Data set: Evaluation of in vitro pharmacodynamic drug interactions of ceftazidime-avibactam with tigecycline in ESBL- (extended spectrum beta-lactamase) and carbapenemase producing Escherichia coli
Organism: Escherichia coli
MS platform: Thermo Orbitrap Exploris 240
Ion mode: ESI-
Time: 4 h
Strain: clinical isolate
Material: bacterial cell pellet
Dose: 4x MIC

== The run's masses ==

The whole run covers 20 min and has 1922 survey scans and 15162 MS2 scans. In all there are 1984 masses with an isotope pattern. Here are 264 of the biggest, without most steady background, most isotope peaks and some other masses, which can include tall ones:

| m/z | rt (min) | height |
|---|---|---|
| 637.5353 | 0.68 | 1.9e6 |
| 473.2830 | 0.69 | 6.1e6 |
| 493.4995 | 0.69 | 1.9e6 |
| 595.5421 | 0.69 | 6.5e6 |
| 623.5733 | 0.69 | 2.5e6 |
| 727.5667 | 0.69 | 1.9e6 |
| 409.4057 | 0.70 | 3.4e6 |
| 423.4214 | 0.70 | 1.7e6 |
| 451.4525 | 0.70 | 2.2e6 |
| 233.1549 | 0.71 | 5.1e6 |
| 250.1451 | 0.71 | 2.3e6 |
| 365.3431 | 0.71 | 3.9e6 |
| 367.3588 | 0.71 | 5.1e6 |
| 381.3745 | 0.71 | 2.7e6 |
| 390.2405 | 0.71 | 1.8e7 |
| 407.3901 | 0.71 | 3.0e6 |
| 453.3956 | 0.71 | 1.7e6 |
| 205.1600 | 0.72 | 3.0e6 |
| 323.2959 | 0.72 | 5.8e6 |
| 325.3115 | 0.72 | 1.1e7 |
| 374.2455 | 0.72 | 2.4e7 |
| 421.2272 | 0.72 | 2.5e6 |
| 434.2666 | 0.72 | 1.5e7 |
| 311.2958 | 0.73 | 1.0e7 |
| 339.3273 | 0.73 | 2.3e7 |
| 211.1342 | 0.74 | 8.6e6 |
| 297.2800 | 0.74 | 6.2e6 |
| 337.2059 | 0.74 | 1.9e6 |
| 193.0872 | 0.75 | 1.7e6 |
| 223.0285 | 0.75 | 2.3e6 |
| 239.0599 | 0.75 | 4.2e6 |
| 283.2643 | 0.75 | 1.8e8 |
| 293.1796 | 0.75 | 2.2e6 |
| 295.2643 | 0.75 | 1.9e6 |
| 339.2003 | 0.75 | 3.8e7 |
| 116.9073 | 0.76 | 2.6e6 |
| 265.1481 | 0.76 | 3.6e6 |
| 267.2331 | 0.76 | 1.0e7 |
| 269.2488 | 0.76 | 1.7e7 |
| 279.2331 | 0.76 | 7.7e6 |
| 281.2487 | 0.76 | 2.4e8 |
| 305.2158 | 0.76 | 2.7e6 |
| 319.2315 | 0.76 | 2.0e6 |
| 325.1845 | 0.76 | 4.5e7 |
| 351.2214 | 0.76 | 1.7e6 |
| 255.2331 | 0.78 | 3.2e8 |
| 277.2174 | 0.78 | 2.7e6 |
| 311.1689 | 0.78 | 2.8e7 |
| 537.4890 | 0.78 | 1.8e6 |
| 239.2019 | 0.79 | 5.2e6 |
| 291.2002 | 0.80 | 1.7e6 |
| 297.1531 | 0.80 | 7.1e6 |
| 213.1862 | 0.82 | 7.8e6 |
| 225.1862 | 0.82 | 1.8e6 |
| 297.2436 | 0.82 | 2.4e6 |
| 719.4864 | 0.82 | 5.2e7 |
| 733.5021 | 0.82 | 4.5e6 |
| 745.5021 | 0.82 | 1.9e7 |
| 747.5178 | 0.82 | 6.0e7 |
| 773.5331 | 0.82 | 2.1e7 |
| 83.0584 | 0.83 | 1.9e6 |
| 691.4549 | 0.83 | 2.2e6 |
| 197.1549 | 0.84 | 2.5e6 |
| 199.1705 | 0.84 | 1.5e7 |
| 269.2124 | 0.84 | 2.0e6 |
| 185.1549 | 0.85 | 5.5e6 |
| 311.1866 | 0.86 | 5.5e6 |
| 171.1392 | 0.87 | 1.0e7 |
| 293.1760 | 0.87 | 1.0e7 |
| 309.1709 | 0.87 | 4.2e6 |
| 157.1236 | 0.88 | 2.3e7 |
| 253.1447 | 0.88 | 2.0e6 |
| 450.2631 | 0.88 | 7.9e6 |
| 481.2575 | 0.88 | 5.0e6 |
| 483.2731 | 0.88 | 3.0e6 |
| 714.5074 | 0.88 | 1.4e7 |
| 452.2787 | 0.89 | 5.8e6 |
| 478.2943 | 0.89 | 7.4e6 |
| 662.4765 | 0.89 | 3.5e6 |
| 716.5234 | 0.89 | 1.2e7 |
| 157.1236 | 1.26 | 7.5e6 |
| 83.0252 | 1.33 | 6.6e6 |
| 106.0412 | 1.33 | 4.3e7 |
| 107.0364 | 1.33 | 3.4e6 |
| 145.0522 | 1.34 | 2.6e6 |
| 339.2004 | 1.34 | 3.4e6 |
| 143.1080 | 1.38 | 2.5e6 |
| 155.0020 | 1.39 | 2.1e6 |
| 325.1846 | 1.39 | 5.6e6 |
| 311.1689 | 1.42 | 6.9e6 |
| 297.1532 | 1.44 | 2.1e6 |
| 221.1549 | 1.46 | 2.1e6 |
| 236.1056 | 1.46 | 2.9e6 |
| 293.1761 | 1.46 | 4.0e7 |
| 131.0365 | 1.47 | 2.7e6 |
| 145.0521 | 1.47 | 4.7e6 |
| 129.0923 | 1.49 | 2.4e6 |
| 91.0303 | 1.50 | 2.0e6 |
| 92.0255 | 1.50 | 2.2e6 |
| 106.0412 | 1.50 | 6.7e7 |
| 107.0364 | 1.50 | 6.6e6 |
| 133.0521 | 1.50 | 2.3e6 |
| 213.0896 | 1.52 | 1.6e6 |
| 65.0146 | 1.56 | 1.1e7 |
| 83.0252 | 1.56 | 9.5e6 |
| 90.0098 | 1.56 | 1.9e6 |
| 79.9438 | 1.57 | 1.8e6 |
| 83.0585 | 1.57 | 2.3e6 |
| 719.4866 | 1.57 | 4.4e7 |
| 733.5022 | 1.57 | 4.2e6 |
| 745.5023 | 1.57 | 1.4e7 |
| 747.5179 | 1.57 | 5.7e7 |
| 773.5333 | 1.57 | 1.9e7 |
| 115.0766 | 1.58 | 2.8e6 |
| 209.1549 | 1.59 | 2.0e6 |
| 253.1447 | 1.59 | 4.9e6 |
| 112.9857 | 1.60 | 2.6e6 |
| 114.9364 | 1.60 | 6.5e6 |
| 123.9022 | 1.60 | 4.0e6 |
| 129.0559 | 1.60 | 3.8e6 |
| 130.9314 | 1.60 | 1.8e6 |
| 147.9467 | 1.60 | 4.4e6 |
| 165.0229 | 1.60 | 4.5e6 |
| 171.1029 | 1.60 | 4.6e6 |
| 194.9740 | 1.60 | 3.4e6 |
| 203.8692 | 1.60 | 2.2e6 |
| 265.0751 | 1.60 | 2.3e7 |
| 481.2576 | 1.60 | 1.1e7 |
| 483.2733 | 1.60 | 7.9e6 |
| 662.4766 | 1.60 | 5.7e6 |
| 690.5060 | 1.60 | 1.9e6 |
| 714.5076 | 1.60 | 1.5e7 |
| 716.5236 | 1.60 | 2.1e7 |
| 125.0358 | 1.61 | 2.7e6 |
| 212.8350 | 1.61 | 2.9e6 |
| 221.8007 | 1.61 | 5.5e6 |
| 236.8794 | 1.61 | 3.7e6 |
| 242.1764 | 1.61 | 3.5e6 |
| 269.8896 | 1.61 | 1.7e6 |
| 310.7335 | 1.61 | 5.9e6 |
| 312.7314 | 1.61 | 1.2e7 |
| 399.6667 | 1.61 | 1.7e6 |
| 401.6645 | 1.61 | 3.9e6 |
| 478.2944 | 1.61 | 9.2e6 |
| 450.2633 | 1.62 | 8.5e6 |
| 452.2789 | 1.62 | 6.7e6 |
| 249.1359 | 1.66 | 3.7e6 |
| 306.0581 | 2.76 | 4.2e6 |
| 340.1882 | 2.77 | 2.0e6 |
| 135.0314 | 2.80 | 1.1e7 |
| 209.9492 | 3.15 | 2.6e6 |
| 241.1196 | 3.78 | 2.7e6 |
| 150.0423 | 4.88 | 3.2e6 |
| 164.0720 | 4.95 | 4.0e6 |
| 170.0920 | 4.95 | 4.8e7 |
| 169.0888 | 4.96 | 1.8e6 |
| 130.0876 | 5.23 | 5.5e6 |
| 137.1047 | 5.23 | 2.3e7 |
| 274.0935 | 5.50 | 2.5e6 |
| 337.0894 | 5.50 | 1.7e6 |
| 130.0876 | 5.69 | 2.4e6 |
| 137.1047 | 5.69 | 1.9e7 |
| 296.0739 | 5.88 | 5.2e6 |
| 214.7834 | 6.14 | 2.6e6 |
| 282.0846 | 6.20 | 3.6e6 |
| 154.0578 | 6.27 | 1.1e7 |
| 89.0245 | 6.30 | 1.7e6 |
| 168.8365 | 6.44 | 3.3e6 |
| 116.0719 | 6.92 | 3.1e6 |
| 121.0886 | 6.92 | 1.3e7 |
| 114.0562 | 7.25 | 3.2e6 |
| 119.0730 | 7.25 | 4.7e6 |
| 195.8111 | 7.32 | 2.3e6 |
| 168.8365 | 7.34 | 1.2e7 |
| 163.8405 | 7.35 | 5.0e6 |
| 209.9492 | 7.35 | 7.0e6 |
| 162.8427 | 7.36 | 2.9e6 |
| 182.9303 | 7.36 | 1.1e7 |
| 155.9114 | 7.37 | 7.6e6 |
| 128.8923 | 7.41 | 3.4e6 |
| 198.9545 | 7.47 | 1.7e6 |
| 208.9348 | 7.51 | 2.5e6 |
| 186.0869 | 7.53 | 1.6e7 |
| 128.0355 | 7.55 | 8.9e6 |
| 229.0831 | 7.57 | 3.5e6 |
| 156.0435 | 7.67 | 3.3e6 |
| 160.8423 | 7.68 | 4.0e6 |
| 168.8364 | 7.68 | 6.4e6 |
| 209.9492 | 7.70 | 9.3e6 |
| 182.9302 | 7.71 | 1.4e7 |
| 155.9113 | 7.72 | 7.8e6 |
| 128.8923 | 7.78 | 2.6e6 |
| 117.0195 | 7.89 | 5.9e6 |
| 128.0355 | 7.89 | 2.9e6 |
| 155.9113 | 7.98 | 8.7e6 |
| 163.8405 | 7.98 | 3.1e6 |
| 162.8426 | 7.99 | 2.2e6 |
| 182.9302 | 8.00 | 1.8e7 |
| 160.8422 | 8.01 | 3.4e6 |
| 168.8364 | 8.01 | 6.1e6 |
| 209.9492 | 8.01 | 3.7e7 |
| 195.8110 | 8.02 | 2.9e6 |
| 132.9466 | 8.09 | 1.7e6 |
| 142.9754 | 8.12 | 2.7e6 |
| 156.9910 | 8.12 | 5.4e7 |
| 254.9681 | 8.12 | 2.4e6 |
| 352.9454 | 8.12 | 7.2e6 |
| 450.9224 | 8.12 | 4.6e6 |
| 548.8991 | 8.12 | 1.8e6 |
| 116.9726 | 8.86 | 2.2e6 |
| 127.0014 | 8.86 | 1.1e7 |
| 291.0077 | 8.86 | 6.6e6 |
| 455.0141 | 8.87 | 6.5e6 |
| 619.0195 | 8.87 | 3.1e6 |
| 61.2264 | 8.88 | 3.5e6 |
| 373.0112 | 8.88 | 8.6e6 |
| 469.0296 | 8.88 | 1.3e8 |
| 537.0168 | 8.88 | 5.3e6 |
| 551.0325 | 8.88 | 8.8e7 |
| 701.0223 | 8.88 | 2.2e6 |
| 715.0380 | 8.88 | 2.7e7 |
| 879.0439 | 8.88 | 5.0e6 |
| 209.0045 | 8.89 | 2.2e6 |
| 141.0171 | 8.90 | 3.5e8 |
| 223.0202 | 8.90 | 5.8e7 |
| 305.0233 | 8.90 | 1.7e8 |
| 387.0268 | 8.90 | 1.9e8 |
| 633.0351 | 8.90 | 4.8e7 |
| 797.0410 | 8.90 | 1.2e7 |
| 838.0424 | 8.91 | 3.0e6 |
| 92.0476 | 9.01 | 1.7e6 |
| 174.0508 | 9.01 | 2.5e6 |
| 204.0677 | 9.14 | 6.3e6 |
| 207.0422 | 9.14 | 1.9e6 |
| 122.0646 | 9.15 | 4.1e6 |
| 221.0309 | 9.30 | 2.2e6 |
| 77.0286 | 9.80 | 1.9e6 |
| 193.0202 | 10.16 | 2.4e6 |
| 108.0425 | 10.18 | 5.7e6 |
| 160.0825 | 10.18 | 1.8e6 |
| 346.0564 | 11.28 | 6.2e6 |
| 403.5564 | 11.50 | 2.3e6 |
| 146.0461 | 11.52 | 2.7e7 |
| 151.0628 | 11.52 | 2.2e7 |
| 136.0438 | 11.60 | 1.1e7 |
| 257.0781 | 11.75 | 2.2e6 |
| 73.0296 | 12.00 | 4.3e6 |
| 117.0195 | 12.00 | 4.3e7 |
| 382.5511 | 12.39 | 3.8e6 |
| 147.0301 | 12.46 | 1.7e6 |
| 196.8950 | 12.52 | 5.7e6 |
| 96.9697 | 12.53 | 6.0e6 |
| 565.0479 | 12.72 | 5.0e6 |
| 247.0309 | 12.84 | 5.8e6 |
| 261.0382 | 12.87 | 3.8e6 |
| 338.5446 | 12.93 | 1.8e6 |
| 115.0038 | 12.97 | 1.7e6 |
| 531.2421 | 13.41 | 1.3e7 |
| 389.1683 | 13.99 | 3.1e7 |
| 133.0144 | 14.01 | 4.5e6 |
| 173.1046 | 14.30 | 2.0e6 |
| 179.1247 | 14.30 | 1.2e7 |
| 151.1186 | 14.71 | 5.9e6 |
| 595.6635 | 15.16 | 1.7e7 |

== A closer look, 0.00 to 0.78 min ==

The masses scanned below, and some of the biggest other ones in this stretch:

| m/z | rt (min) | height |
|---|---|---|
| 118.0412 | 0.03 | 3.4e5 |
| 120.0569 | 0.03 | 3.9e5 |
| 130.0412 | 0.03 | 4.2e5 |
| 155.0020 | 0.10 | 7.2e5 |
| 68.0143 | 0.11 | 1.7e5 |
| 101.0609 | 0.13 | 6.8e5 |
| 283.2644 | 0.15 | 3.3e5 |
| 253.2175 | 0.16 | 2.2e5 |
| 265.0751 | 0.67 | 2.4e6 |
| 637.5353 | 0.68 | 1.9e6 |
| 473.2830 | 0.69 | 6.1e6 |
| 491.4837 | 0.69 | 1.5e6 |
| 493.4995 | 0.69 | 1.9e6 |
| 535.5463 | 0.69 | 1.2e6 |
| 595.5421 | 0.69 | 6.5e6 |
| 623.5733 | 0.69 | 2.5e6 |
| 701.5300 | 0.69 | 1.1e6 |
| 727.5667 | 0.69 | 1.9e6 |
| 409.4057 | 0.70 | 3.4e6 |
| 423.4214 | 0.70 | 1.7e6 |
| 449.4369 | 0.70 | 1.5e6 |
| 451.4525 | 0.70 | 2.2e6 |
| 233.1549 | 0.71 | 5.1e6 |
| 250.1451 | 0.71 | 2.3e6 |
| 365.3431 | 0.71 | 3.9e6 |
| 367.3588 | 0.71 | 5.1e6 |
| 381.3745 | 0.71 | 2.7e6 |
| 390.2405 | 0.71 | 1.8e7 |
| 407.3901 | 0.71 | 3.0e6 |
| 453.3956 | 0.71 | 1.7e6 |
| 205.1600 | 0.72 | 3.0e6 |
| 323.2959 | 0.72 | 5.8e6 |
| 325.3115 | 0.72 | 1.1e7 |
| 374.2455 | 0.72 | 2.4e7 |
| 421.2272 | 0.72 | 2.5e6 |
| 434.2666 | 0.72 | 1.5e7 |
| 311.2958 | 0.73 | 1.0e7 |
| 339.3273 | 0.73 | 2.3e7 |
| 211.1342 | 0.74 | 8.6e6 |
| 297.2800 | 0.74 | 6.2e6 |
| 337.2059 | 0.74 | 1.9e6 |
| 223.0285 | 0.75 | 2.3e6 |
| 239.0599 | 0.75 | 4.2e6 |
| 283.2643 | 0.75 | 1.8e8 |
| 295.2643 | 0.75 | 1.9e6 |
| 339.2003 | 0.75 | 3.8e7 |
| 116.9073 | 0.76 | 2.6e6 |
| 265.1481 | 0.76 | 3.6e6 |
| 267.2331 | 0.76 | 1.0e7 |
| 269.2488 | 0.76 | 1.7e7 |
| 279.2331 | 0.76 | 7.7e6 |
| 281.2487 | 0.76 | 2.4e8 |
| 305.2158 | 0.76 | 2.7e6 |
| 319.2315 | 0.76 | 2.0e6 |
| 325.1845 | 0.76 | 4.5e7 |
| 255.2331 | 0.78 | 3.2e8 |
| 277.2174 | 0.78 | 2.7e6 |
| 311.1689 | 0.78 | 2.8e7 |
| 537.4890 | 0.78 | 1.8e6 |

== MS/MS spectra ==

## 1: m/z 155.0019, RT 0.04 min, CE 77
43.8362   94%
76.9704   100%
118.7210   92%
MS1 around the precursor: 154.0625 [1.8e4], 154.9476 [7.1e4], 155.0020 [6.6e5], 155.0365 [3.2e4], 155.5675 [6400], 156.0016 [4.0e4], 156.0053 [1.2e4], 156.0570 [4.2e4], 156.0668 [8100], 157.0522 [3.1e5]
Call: Tentative composition C3H7O5S-. This scan alone may not settle the call.

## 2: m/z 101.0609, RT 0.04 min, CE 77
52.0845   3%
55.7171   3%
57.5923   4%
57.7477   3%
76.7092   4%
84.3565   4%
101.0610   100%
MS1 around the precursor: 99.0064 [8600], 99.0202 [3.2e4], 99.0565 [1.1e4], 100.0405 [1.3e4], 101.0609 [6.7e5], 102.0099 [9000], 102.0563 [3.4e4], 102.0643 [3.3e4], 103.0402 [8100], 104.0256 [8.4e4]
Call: Composition C5H9O2-; not identified further. This scan alone may not settle the call.

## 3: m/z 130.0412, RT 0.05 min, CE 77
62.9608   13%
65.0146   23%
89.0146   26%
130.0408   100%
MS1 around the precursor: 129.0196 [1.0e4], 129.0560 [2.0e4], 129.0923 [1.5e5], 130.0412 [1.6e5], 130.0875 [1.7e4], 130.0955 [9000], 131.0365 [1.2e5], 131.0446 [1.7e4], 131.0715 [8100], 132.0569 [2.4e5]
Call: Ion C7H4N3-, likely [M-H]- of C7H5N3; structure open.
Assigned peaks:
- 65.0146 C3HN2- loss of C4H3N
- 130.0408 precursor
Possible structures for C7H5N3 [M-H]- (probability):
- 2-(1,3-dihydropyrrol-2-ylidene)propanedinitrile, N#CC(C#N)=C1CC=CN1 (9%)
- 2-methylprop-1-ene-1,1,3-tricarbonitrile, CC(CC#N)=C(C#N)C#N (6%)
- 3-(1-methylpyrazol-3-yl)prop-2-ynenitrile, Cn1ccc(C#CC#N)n1 (5%)
- not listed (80%)

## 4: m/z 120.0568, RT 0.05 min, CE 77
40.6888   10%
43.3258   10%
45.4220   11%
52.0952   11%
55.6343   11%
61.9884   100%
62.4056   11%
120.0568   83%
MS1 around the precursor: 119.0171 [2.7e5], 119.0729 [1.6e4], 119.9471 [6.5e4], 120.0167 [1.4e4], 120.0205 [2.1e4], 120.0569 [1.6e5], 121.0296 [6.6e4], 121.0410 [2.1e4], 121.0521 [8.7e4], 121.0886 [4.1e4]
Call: Composition C6H6N3-; not identified further. This scan alone may not settle the call. Much of the strong signal is not assigned to this ion.

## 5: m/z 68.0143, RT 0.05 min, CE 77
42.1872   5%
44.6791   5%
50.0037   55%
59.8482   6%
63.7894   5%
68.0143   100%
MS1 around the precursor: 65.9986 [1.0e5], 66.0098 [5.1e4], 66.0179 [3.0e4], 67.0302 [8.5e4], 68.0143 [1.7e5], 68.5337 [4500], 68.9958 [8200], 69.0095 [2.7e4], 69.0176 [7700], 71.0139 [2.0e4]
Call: Ion C3H2NO-, likely [M-H]- of C3H3NO; structure open. This scan alone may not settle the call.
Assigned peaks:
- 50.0037 C3N- loss of H2O
- 68.0143 precursor

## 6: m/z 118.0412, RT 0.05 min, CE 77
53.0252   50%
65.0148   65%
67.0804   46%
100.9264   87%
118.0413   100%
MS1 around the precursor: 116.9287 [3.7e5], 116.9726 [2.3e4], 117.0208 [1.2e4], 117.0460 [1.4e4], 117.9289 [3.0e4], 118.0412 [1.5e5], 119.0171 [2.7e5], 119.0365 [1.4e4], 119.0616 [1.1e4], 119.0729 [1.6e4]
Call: Ion C6H4N3-, likely [M-H]- of C6H5N3; structure open.

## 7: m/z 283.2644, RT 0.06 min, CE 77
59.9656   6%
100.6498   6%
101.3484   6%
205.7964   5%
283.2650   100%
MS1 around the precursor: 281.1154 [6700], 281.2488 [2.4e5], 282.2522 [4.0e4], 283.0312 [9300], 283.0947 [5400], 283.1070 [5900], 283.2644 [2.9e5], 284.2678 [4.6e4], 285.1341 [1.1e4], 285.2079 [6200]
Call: Composition C18H35O2-; not identified further. This scan alone may not settle the call.

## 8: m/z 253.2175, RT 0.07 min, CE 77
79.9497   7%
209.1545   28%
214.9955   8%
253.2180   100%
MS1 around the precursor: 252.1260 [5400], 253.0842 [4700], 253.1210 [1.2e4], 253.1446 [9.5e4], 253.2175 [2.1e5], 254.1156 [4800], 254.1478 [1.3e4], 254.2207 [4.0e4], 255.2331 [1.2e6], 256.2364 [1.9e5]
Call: Ion C16H29O2-, likely [M-H]- of C16H30O2; structure open.
Assigned peaks:
- 209.1545 C13H21O2- loss of C3H8
- 253.2180 precursor

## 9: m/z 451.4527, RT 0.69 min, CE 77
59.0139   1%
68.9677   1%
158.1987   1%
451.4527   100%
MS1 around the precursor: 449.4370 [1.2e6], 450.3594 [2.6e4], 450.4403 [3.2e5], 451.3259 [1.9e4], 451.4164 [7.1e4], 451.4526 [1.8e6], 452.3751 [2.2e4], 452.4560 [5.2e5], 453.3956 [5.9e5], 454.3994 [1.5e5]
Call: Tentative composition C30H59O2-.

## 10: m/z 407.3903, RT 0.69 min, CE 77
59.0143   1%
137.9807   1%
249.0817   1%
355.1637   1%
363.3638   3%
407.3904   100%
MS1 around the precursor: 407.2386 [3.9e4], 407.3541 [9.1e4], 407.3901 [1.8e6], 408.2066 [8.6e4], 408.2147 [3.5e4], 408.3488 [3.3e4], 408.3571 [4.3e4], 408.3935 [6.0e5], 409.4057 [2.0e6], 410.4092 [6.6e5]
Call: Tentative composition C27H51O2-.
Assigned peaks:
- 59.0143 C2H3O2-
- 363.3638 C25H47O- loss of C2H4O
- 407.3904 precursor
Possible structures for C27H52O2 [M-H]- (probability):
- pentacos-1-enyl acetate, CCCCCCCCCCCCCCCCCCCCCCCC=COC(C)=O (8%)
- 2,4,6-trimethyltetracos-2-enoic acid, CCCCCCCCCCCCCCCCCCC(C)CC(C)C=C(C)C(=O)O (3%)
- not listed (89%)

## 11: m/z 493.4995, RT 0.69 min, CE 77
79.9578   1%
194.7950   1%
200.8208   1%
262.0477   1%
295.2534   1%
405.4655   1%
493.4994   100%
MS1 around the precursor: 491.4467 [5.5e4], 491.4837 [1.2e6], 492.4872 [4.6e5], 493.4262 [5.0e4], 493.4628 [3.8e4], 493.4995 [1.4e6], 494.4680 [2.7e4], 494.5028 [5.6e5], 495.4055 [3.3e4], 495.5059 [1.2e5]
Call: Composition C33H65O2-; not identified further. This scan alone may not settle the call.

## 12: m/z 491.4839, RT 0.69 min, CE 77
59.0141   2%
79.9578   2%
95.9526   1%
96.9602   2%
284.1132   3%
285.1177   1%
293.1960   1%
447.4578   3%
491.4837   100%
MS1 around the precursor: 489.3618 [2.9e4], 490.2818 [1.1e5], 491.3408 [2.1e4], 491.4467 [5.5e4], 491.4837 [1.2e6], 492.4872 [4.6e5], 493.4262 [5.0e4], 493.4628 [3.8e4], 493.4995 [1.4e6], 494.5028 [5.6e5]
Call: Tentative composition C33H63O2-.

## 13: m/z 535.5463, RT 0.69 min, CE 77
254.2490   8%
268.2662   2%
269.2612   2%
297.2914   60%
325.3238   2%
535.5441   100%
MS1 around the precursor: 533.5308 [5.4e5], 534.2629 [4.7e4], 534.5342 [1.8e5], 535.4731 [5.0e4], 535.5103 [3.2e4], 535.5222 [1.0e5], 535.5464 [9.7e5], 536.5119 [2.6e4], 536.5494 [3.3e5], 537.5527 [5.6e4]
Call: Tentative composition C36H71O2-.

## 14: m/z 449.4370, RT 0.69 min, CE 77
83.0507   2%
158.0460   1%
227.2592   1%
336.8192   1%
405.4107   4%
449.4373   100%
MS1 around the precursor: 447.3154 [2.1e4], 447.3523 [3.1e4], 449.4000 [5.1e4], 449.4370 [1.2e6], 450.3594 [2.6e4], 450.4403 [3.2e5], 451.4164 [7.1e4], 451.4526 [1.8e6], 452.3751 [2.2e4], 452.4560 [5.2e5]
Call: Tentative composition C30H57O2-.
Assigned peaks:
- 83.0507 C5H7O-
- 405.4107 C28H53O- loss of C2H4O
- 449.4373 precursor

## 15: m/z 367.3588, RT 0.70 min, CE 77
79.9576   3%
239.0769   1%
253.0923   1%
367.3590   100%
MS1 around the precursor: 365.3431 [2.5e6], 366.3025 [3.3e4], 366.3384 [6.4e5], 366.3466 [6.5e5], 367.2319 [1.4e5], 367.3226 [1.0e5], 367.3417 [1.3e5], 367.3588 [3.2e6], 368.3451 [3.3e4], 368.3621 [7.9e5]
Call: Tentative composition C24H47O2-.

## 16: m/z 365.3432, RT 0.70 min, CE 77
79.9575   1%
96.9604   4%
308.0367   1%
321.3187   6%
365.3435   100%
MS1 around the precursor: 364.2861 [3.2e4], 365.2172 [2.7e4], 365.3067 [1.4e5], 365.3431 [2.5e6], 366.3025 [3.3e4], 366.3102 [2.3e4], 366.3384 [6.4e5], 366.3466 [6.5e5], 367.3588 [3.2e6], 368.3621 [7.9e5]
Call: Tentative composition C24H45O2-. This scan alone may not settle the call.

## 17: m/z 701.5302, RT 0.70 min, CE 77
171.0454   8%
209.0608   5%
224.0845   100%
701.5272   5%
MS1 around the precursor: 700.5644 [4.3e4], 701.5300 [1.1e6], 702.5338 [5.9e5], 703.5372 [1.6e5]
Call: Tentative composition C50H69O2-.
Assigned peaks:
- 171.0454 C11H7O2-
- 209.0608 C14H9O2-
- 224.0845 C15H12O2-•
- 701.5272 precursor
Possible structures for C50H70O2 [M-H]- (probability):
- 2-demethylmenaquinone-8, CC(C)=CCCC(C)=CCCC(C)=CCCC(C)=CCCC(C)=CCCC(C)=CCCC(C)=CCCC(C)=CCC1=CC(=O)c2ccccc2C1=O (42%)
- not listed (58%)

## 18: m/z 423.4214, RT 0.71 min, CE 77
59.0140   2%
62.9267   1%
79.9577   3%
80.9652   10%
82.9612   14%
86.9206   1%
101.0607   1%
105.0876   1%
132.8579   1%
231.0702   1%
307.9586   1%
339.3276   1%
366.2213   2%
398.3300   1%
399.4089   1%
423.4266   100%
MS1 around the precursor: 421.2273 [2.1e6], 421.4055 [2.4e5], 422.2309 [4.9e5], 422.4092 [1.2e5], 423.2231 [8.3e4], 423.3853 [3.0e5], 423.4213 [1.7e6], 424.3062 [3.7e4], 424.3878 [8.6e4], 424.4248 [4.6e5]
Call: Unknown.

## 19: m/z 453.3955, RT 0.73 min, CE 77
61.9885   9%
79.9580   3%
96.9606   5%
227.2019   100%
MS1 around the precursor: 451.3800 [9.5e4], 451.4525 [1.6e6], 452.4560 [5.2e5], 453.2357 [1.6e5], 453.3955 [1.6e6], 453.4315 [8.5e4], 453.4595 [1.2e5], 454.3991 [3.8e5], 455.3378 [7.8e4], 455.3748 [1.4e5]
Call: Tentative composition C28H53O4-.
Assigned peaks:
- 227.2019 C14H27O2-

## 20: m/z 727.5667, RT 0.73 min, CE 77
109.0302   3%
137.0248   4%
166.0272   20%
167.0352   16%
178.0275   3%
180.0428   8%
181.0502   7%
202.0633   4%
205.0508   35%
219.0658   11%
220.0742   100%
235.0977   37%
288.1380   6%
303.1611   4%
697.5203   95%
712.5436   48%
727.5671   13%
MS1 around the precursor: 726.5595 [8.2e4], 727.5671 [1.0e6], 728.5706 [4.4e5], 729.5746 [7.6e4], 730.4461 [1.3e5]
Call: Tentative composition C49H75O4-.
Assigned peaks:
- 137.0248 C7H5O3-
- 166.0272 C8H6O4-•
- 167.0352 C8H7O4-
- 181.0502 C9H9O4-
- 205.0508 C11H9O4-
- 219.0658 C12H11O4-
- 220.0742 C12H12O4-•
- 235.0977 C13H15O4-
- 697.5203 C47H69O4- loss of C2H6
- 712.5436 C48H72O4-•
- 727.5671 precursor
Possible structures for C49H76O4 [M-H]- (probability):
- ubiquinol-8, COc1c(O)c(C)c(CC=C(C)CCC=C(C)CCC=C(C)CCC=C(C)CCC=C(C)CCC=C(C)CCC=C(C)CCC=C(C)C)c(O)c1OC (43%)
- not listed (57%)

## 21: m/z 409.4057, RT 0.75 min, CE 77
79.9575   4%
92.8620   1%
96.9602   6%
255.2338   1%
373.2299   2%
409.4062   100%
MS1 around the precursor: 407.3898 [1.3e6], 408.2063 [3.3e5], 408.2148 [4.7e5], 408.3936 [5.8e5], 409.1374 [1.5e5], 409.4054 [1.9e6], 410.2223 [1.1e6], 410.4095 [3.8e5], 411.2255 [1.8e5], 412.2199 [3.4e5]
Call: Tentative composition C27H53O2-.

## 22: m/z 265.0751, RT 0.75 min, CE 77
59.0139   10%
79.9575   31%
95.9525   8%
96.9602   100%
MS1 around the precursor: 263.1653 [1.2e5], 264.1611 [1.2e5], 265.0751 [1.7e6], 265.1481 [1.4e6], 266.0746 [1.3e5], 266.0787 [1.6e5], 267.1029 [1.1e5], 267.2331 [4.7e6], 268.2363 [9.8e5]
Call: Tentative composition C10H17O6S-.
Assigned peaks:
- 59.0139 C2H3O2-
- 96.9602 HO4S-

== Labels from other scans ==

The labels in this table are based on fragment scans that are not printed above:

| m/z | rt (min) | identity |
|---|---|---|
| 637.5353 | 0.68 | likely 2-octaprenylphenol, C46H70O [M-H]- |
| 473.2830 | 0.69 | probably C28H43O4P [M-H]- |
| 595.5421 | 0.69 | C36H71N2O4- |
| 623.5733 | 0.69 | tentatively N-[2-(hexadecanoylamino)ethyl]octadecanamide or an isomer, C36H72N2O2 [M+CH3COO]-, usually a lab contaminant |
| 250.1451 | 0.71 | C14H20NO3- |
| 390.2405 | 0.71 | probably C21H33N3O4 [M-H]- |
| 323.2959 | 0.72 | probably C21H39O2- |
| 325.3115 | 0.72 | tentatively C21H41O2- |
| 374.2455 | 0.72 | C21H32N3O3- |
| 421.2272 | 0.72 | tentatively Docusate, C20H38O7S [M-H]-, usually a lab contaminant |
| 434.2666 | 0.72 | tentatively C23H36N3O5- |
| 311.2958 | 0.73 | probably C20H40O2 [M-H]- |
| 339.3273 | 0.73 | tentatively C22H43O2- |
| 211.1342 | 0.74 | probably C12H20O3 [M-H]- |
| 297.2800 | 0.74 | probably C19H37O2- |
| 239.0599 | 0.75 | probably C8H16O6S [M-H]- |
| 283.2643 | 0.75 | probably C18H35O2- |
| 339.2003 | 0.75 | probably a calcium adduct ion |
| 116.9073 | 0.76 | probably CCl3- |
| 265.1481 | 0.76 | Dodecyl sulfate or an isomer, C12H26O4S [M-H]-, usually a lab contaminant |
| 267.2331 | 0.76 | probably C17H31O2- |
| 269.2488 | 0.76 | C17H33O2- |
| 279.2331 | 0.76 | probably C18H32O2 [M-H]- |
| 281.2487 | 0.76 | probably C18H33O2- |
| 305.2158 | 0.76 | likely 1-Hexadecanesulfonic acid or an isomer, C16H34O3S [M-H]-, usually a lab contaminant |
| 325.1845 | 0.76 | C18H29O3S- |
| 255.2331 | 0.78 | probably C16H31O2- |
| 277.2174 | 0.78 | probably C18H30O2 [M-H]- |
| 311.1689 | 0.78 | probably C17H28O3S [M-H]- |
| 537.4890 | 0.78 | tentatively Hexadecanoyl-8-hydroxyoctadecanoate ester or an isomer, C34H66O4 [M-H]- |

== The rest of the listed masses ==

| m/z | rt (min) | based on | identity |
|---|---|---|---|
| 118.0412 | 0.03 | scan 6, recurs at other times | probably C6H5N3 [M-H]- (perhaps background, or a peak's tail) |
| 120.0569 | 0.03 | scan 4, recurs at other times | probably C6H6N3- (the spectrum may be mixed) (perhaps background, or a peak's tail) |
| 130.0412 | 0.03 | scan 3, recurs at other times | probably C7H5N3 [M-H]- (perhaps background, or a peak's tail) |
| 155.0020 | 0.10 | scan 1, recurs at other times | tentatively C3H7O5S- (perhaps background, or a peak's tail) |
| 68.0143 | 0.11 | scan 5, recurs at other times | probably C3H3NO [M-H]- (perhaps background, or a peak's tail) |
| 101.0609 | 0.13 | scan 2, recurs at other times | probably C5H9O2- (perhaps background, or a peak's tail) |
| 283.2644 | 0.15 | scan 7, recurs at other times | probably C18H35O2- (perhaps background, or a peak's tail) |
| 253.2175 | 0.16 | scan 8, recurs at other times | probably C16H30O2 [M-H]- (perhaps background, or a peak's tail) |
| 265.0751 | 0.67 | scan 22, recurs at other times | tentatively C10H17O6S- (perhaps background, or a peak's tail) |
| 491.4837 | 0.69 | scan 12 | tentatively C33H63O2- |
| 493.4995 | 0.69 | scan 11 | probably C33H65O2- |
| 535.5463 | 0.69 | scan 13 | tentatively C36H71O2- |
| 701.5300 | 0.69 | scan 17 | tentatively C50H69O2- |
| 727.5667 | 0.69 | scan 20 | tentatively C49H75O4- |
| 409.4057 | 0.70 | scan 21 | tentatively C27H53O2- |
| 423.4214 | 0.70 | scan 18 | unassigned |
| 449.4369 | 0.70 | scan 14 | tentatively C30H57O2- |
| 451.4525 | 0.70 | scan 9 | tentatively C30H59O2- |
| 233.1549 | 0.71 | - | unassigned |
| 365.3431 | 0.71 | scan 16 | tentatively C24H45O2- |
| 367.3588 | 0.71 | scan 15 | tentatively C24H47O2- |
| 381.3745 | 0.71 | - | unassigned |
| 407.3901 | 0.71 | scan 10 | tentatively C27H51O2- |
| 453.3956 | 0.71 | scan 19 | tentatively C28H53O4- |
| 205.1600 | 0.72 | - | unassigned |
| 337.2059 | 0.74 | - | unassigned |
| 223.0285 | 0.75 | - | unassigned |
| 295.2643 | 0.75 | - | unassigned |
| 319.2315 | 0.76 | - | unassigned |